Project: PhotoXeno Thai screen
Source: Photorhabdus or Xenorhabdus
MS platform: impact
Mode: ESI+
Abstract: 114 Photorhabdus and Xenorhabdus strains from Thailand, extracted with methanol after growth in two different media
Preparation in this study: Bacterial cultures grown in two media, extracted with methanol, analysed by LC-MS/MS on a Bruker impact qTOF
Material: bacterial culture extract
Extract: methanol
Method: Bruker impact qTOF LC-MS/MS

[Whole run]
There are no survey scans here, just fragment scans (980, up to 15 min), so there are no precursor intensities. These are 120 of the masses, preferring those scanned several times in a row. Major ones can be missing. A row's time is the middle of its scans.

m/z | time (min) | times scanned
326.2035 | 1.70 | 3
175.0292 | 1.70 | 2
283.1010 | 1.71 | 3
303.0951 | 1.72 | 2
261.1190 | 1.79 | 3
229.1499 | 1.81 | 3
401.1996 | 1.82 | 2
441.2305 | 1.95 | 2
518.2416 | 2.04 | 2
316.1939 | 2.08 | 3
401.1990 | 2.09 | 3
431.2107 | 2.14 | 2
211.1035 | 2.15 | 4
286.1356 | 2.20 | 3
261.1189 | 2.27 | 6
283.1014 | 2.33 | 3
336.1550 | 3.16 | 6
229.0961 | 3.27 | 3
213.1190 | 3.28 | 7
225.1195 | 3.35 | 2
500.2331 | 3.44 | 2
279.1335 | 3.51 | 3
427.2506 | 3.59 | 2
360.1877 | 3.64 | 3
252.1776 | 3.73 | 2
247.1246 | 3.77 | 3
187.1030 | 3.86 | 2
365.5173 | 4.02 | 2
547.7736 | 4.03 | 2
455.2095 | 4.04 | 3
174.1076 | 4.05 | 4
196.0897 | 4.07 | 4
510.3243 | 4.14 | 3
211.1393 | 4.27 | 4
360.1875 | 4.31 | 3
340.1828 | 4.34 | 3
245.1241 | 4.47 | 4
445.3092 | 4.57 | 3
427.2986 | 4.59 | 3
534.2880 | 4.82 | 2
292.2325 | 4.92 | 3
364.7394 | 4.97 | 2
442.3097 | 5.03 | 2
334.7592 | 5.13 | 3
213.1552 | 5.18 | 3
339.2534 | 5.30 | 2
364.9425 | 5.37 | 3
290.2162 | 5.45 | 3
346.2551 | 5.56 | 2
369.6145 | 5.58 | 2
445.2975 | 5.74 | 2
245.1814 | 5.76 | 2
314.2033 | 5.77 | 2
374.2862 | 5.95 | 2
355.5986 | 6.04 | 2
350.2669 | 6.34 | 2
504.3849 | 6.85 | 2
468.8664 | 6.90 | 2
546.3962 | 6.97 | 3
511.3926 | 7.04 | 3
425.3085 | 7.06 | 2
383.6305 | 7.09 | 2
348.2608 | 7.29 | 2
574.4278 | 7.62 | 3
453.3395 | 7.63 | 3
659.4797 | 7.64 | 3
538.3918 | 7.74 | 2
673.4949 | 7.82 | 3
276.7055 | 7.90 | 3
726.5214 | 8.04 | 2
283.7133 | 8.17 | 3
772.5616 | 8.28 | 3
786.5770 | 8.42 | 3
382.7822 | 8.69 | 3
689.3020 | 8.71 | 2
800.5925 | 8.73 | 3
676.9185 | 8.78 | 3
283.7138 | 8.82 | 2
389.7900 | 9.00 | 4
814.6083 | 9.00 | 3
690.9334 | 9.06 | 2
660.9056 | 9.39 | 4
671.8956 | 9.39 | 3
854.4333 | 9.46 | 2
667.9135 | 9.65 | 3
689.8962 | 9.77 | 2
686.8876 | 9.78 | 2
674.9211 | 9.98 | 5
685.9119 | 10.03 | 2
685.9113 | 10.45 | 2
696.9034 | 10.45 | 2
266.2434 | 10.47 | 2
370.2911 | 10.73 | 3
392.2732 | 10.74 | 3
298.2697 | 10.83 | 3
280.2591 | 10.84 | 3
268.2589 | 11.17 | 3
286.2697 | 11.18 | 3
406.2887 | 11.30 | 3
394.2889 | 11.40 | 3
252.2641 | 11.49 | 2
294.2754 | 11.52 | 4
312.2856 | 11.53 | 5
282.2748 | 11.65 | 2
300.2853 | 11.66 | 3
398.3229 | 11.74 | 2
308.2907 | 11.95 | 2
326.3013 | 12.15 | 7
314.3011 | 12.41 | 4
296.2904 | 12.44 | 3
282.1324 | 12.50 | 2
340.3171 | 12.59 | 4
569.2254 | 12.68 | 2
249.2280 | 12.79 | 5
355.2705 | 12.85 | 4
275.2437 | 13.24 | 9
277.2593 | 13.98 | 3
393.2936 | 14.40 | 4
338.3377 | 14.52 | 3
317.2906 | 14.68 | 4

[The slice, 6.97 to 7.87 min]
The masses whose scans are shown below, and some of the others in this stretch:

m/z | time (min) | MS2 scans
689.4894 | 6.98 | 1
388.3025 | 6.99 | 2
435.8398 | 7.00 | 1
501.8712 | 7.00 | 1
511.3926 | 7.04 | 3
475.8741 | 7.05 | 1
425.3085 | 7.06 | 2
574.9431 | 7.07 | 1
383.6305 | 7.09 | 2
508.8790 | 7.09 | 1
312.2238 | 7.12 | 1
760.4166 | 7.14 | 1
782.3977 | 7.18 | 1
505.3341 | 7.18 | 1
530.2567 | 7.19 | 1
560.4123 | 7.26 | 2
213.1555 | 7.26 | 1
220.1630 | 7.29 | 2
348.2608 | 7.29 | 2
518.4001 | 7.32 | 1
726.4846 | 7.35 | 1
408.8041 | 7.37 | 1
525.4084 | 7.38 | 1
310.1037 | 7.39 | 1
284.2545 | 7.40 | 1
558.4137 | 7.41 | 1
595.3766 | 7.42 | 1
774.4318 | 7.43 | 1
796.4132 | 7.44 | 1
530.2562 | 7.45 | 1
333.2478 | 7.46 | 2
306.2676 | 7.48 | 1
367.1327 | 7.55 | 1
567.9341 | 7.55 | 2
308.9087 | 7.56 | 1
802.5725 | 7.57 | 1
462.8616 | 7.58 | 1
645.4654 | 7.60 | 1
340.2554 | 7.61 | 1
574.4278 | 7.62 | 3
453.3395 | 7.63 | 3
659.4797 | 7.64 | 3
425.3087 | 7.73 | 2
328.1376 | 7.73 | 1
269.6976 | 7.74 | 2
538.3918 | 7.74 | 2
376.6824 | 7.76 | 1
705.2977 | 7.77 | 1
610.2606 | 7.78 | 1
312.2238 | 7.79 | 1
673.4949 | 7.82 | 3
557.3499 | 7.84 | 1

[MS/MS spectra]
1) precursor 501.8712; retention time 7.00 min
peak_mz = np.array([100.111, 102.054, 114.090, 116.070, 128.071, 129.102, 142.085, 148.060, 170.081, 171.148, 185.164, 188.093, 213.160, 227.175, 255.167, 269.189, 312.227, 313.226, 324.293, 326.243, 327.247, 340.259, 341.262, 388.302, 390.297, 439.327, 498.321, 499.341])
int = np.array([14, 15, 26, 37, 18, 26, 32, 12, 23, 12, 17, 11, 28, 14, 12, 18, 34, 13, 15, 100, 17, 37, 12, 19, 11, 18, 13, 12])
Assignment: Fragments with one fitting formula: 116.070 C5H10NO2+, 102.054 C4H8NO2+, 100.111 C6H14N+.

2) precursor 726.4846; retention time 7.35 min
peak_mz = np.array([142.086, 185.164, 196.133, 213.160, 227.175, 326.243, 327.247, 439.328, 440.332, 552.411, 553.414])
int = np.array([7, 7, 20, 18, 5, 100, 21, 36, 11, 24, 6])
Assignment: Likely formula C39H63N7O6 ([M+H]+, ion C39H64N7O6+).
Fragment ions:
- 142.086 C7H12NO2+
- 185.164 C10H21N2O+
- 196.133 C11H18NO2+
- 213.160 C11H21N2O2+
- 227.175 C12H23N2O2+
Possible structures for C39H63N7O6 [M+H]+ (probability):
- CNC(C(=O)NC(C(=O)N(C)C(C(=O)N(C)C(C(=O)N(C)C(C(=O)NCC(=O)c1c[nH]c2ccccc12)C(C)C)C(C)C)C(C)C)C(C)C)C(C)C (in silico) 15%
- CC(C)C(N)C(=O)N(C)C(C(=O)N(C)C(C(=O)N(C)C(C(=O)N(C)C(C(=O)NCC(=O)c1c[nH]c2ccccc12)C(C)C)C(C)C)C(C)C)C(C)C (in silico) 3%
- none of these 82%

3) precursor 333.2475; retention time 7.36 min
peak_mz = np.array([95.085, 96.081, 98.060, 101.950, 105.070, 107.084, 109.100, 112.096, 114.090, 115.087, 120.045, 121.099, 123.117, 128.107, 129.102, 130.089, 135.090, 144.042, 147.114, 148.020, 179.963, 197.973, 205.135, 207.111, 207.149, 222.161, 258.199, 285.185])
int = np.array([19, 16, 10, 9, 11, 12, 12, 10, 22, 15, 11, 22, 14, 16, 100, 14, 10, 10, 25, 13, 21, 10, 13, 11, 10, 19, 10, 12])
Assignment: Tentative formulas, best first: C15H33N4O4+ 0.09. Fragments with one fitting formula: 123.117 C9H15+, 115.087 C5H11N2O+.

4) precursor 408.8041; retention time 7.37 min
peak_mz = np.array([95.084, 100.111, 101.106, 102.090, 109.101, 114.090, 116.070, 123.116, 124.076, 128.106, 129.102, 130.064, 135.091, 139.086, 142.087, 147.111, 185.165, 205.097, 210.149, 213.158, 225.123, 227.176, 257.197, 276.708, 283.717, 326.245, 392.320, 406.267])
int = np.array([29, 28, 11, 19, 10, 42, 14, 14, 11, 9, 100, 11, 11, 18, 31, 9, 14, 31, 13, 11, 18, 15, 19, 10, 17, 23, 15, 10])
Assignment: Fragments with one fitting formula: 116.070 C5H10NO2+, 101.106 C5H13N2+, 100.111 C6H14N+.

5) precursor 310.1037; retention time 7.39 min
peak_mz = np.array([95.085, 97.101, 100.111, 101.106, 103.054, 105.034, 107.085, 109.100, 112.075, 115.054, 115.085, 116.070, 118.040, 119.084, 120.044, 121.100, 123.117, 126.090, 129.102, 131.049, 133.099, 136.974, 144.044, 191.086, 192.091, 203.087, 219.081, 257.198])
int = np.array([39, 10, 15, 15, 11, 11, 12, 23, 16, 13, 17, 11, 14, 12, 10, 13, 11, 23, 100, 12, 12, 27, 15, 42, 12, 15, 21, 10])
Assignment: Fragments with one fitting formula: 123.117 C9H15+, 116.070 C5H10NO2+, 115.085 C5H11N2O+, 101.106 C5H13N2+, 100.111 C6H14N+, 97.101 C7H13+.

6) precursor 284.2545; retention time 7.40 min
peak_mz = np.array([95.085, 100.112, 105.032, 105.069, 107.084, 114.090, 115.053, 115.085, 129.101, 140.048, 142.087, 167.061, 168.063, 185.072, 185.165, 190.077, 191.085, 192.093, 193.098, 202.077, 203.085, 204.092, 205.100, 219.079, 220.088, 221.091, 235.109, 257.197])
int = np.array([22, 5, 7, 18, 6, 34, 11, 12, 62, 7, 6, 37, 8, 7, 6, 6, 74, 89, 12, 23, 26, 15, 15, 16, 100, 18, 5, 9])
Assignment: Unknown.

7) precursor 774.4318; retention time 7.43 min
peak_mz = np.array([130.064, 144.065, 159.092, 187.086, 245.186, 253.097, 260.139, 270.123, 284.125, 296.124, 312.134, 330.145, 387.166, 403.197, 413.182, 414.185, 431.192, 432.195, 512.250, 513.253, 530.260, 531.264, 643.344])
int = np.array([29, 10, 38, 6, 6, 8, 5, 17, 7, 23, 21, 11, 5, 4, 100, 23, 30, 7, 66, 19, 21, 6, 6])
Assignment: Likely formula C38H59N7O10 ([M+H]+, ion C38H60N7O10+).
Fragment ions:
- 130.064 C9H8N+
- 144.065 C6H10NO3+
- 159.092 C10H11N2+
- 187.086 C11H11N2O+
- 530.260 C26H36N5O7+

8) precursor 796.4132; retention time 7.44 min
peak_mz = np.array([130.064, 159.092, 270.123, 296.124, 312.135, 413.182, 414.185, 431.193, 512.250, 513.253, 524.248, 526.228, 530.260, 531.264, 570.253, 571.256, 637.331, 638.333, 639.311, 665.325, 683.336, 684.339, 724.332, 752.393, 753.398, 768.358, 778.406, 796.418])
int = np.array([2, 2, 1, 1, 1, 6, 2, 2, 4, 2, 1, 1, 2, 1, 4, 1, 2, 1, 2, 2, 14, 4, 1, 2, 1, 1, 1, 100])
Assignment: Elutes with scan 7, and together they fit one molecule, C38H59N7O10, as [M+H]+ there and [M+Na]+ here. So this ion is probably C38H59N7NaO10+.
Fragment ions:
- 130.064 C9H8N+
- 159.092 C10H11N2+
- 778.406 C38H57N7NaO9+ (loss of H2O)
- 796.418 precursor

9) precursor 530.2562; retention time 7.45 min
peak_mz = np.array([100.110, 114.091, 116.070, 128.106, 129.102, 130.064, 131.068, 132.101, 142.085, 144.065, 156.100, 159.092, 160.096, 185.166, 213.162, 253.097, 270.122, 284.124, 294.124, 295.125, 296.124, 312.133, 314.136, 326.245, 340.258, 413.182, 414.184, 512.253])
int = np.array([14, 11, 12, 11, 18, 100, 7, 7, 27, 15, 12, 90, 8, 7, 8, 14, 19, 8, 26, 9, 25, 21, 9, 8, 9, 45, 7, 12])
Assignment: Fragments with one fitting formula: 116.070 C5H10NO2+, 100.110 C6H14N+.

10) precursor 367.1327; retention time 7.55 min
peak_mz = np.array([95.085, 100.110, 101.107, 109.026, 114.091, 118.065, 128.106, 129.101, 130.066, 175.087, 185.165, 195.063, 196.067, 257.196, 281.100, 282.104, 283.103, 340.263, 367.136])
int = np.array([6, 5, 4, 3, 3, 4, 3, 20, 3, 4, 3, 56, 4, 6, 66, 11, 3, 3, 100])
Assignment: Tentative formulas, best first: C14H19N6O6+ 0.10. Fragments with one fitting formula: 101.107 C5H13N2+, 100.110 C6H14N+.

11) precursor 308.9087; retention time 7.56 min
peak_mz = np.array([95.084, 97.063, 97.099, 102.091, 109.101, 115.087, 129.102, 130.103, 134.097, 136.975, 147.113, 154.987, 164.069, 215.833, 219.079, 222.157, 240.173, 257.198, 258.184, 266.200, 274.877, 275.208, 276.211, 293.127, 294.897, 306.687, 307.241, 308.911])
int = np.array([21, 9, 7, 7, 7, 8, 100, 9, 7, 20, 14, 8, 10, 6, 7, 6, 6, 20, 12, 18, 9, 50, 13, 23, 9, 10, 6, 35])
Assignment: Fragments with one fitting formula: 97.099 C7H13+.

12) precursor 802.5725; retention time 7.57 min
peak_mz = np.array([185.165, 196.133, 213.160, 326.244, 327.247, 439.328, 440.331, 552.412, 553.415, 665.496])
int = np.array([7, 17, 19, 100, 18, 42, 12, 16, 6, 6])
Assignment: Best ion formula, uncertain: C43H76N7O7+.
Fragment ions:
- 185.165 C10H21N2O+
- 196.133 C11H18NO2+
- 213.160 C11H21N2O2+

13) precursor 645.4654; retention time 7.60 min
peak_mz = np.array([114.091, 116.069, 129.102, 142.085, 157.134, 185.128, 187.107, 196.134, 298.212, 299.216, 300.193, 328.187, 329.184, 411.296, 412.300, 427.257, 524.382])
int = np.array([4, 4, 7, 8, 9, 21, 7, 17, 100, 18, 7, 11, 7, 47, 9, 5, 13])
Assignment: Likely formula C35H60N6O5 ([M+H]+, ion C35H61N6O5+).
Fragment ions:
- 114.091 C6H12NO+
- 116.069 C5H10NO2+
- 142.085 C7H12NO2+
- 157.134 C8H17N2O+
- 185.128 C9H17N2O2+
- 187.107 C8H15N2O3+
- 196.134 C11H18NO2+
- 427.257 C25H35N2O4+

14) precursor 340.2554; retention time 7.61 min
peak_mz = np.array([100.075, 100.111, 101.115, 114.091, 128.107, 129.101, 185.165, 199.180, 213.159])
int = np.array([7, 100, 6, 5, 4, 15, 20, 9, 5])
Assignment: Best ion formula, uncertain: C18H34N3O3+. Possibly formed in the source.
Fragment ions:
- 100.075 C5H10NO+
- 100.111 C6H14N+
- 114.091 C6H12NO+
- 128.107 C7H14NO+
- 185.165 C10H21N2O+
- 199.180 C11H23N2O+
- 213.159 C11H21N2O2+

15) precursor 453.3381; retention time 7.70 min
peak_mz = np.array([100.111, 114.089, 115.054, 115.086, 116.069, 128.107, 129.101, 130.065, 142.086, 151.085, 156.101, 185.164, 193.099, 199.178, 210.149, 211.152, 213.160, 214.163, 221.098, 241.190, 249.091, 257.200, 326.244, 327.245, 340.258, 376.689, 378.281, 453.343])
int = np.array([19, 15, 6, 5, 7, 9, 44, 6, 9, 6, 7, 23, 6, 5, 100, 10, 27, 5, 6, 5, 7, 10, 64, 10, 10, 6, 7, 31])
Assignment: Best ion formula, uncertain: C24H45N4O4+.
Fragment ions:
- 100.111 C6H14N+
- 115.054 C9H7+
- 115.086 C5H11N2O+
- 116.069 C5H10NO2+
- 128.107 C7H14NO+
- 130.065 C9H8N+
- 142.086 C7H12NO2+
- 151.085 C8H11N2O+
- 156.101 C8H14NO2+
- 185.164 C10H21N2O+
- 193.099 C15H13+
- 199.178 C11H23N2O+
- 210.149 C12H20NO2+
- 213.160 C11H21N2O2+
- 241.190 C13H25N2O2+
- 249.091 C17H13O2+
- 453.343 precursor

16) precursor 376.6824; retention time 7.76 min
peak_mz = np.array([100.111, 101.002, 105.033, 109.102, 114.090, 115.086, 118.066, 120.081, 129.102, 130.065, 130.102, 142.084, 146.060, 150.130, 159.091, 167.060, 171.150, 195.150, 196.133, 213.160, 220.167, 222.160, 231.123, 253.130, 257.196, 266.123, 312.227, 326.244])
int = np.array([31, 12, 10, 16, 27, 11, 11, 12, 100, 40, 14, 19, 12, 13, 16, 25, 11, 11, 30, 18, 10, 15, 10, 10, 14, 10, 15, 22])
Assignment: Fragments with one fitting formula: 115.086 C5H11N2O+, 109.102 C8H13+, 100.111 C6H14N+.

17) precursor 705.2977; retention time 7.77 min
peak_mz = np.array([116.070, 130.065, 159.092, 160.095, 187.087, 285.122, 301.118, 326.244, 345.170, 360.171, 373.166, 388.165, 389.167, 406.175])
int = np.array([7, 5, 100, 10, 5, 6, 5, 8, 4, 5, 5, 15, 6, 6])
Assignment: Likely formula C39H40N6O7 ([M+H]+, ion C39H41N6O7+).
Fragment ions:
- 116.070 C5H10NO2+
- 130.065 C9H8N+
- 159.092 C10H11N2+
- 187.087 C11H11N2O+
- 285.122 C16H17N2O3+
Possible structures for C39H40N6O7 [M+H]+ (probability):
- CC1OC(=O)C2CCCN2C(=O)C(Cc2c[nH]c3cccc(O)c23)NC(=O)C(Cc2c[nH]c3ccccc23)NC(=O)C1NC(=O)Cc1ccccc1 (in silico) 13%
- CC1OC(=O)C2CCCN2C(=O)C(Cc2c[nH]c3ccc(O)cc23)NC(=O)C(Cc2c[nH]c3ccccc23)NC(=O)C1NC(=O)Cc1ccccc1 (in silico) 6%
- none of these 81%

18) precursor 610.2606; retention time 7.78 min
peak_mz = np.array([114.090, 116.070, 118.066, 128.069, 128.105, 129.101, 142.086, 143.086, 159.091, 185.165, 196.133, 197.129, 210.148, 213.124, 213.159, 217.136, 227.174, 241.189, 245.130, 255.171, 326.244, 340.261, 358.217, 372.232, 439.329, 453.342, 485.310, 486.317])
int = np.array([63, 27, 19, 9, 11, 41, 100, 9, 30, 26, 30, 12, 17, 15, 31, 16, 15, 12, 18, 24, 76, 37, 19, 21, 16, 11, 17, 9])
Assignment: Fragments with one fitting formula: 116.070 C5H10NO2+.

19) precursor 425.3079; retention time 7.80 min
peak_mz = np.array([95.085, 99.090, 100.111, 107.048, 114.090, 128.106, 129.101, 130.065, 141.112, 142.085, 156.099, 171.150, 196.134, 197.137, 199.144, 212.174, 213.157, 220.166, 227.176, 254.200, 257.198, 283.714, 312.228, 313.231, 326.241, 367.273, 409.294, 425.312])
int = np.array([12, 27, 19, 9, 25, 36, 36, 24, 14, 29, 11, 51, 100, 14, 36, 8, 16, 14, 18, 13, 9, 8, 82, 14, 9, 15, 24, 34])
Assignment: Fragments with one fitting formula: 100.111 C6H14N+, 99.090 C5H11N2+.

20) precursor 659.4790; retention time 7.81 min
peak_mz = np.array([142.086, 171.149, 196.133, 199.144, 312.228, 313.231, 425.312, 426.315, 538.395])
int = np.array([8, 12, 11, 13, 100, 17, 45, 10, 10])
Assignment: Likely formula C36H62N6O5 ([M+H]+, ion C36H63N6O5+).
Fragment ions:
- 142.086 C7H12NO2+
- 171.149 C9H19N2O+
- 196.133 C11H18NO2+
- 199.144 C10H19N2O2+
Possible structures for C36H62N6O5 [M+H]+ (probability):
- CC(C)C(N)C(=O)NC(C(=O)N(C)C(C(=O)N(C)C(C(=O)N(C)C(C(=O)NCCc1ccccc1)C(C)C)C(C)C)C(C)C)C(C)C (in silico) 8%
- Rhabdopeptide L, CNC(C(=O)NC(C(=O)NC(C(=O)N(C)C(C(=O)N(C)C(C(=O)NCCc1ccccc1)C(C)C)C(C)C)C(C)C)C(C)C)C(C)C 5%
- none of these 87%

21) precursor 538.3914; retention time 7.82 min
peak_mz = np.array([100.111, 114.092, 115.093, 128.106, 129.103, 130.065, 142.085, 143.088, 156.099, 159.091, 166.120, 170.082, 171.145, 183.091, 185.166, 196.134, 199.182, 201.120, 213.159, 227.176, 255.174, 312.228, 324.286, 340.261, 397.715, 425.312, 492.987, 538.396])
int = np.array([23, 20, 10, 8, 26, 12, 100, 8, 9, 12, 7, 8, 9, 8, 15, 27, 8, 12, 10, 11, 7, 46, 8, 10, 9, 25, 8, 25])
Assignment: Best ion formula, uncertain: C28H52N5O5+.
Fragment ions:
- 100.111 C6H14N+
- 114.092 C6H12NO+
- 128.106 C7H14NO+
- 130.065 C9H8N+
- 142.085 C7H12NO2+
- 159.091 C10H11N2+
- 183.091 C12H11N2+
- 185.166 C10H21N2O+
- 196.134 C11H18NO2+
- 213.159 C11H21N2O2+
- 255.174 C18H23O+
- 312.228 C16H30N3O3+
- 324.286 C20H38NO2+
- 340.261 C18H34N3O3+
- 538.396 precursor

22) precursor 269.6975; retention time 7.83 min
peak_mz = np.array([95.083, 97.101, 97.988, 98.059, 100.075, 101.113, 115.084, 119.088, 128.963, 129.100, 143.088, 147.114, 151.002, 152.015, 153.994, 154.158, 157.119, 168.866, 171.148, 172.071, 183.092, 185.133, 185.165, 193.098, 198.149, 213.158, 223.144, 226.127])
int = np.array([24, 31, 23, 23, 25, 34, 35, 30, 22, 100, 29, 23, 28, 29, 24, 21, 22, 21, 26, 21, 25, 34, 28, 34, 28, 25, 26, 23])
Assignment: Unassigned.

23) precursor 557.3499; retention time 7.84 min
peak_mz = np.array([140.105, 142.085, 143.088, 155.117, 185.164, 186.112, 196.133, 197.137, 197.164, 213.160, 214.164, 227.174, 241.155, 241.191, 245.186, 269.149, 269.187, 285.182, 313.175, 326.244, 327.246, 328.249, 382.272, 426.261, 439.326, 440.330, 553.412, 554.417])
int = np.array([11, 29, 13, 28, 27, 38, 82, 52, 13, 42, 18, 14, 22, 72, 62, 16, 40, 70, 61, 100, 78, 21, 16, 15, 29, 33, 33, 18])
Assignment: Unassigned.

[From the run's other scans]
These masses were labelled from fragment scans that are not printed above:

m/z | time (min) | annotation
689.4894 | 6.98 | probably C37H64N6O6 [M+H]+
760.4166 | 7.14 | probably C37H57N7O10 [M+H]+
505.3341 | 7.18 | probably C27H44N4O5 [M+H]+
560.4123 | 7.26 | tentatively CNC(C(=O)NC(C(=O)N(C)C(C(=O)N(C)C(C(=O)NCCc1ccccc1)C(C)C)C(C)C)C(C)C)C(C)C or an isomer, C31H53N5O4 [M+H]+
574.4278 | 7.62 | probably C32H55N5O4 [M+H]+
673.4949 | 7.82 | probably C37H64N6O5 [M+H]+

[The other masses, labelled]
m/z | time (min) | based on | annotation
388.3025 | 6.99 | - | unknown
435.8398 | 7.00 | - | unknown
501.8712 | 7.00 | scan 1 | unknown
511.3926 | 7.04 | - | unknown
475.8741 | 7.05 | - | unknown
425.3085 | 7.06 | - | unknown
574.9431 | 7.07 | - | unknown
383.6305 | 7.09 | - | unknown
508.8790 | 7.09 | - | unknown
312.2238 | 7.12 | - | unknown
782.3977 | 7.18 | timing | probably [M+Na]+ of the molecule that gives 760.4166 (C37H57N7O10)
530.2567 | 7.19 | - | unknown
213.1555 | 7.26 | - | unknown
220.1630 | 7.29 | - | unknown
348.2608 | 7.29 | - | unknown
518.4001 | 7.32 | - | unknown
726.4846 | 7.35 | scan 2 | probably C39H63N7O6 [M+H]+
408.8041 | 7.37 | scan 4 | unknown
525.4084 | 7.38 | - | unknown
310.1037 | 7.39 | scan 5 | unknown
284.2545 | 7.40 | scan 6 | unknown
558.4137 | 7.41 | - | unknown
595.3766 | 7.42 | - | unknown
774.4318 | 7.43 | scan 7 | probably C38H59N7O10 [M+H]+
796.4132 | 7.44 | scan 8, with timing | probably [M+Na]+ of the molecule that gives 774.4318 (C38H59N7O10)
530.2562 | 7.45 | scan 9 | unknown
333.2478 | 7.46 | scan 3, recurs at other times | unknown (perhaps background, or a peak's tail)
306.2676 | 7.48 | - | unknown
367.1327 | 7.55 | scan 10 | unknown
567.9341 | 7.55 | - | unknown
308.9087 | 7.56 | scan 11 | unknown
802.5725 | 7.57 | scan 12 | tentatively C43H76N7O7+
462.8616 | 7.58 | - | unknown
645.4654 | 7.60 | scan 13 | probably C35H60N6O5 [M+H]+
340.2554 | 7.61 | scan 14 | tentatively C18H34N3O3+
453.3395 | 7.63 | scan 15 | tentatively C24H45N4O4+
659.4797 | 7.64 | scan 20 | probably C36H62N6O5 [M+H]+
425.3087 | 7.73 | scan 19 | unknown
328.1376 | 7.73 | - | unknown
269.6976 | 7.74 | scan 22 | unknown
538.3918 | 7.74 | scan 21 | tentatively C28H52N5O5+
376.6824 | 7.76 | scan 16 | unknown
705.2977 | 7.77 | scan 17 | probably C39H40N6O7 [M+H]+
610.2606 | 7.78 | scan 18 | unknown
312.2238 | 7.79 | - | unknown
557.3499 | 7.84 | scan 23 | unknown

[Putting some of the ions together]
- At 7.14 min, 2 masses probably come from one molecule, C37H57N7O10: 760.4166 [M+H]+ and 782.3977 [M+Na]+.
- At 7.43 min, 2 masses probably come from one molecule, C38H59N7O10: 774.4318 [M+H]+ and 796.4132 [M+Na]+.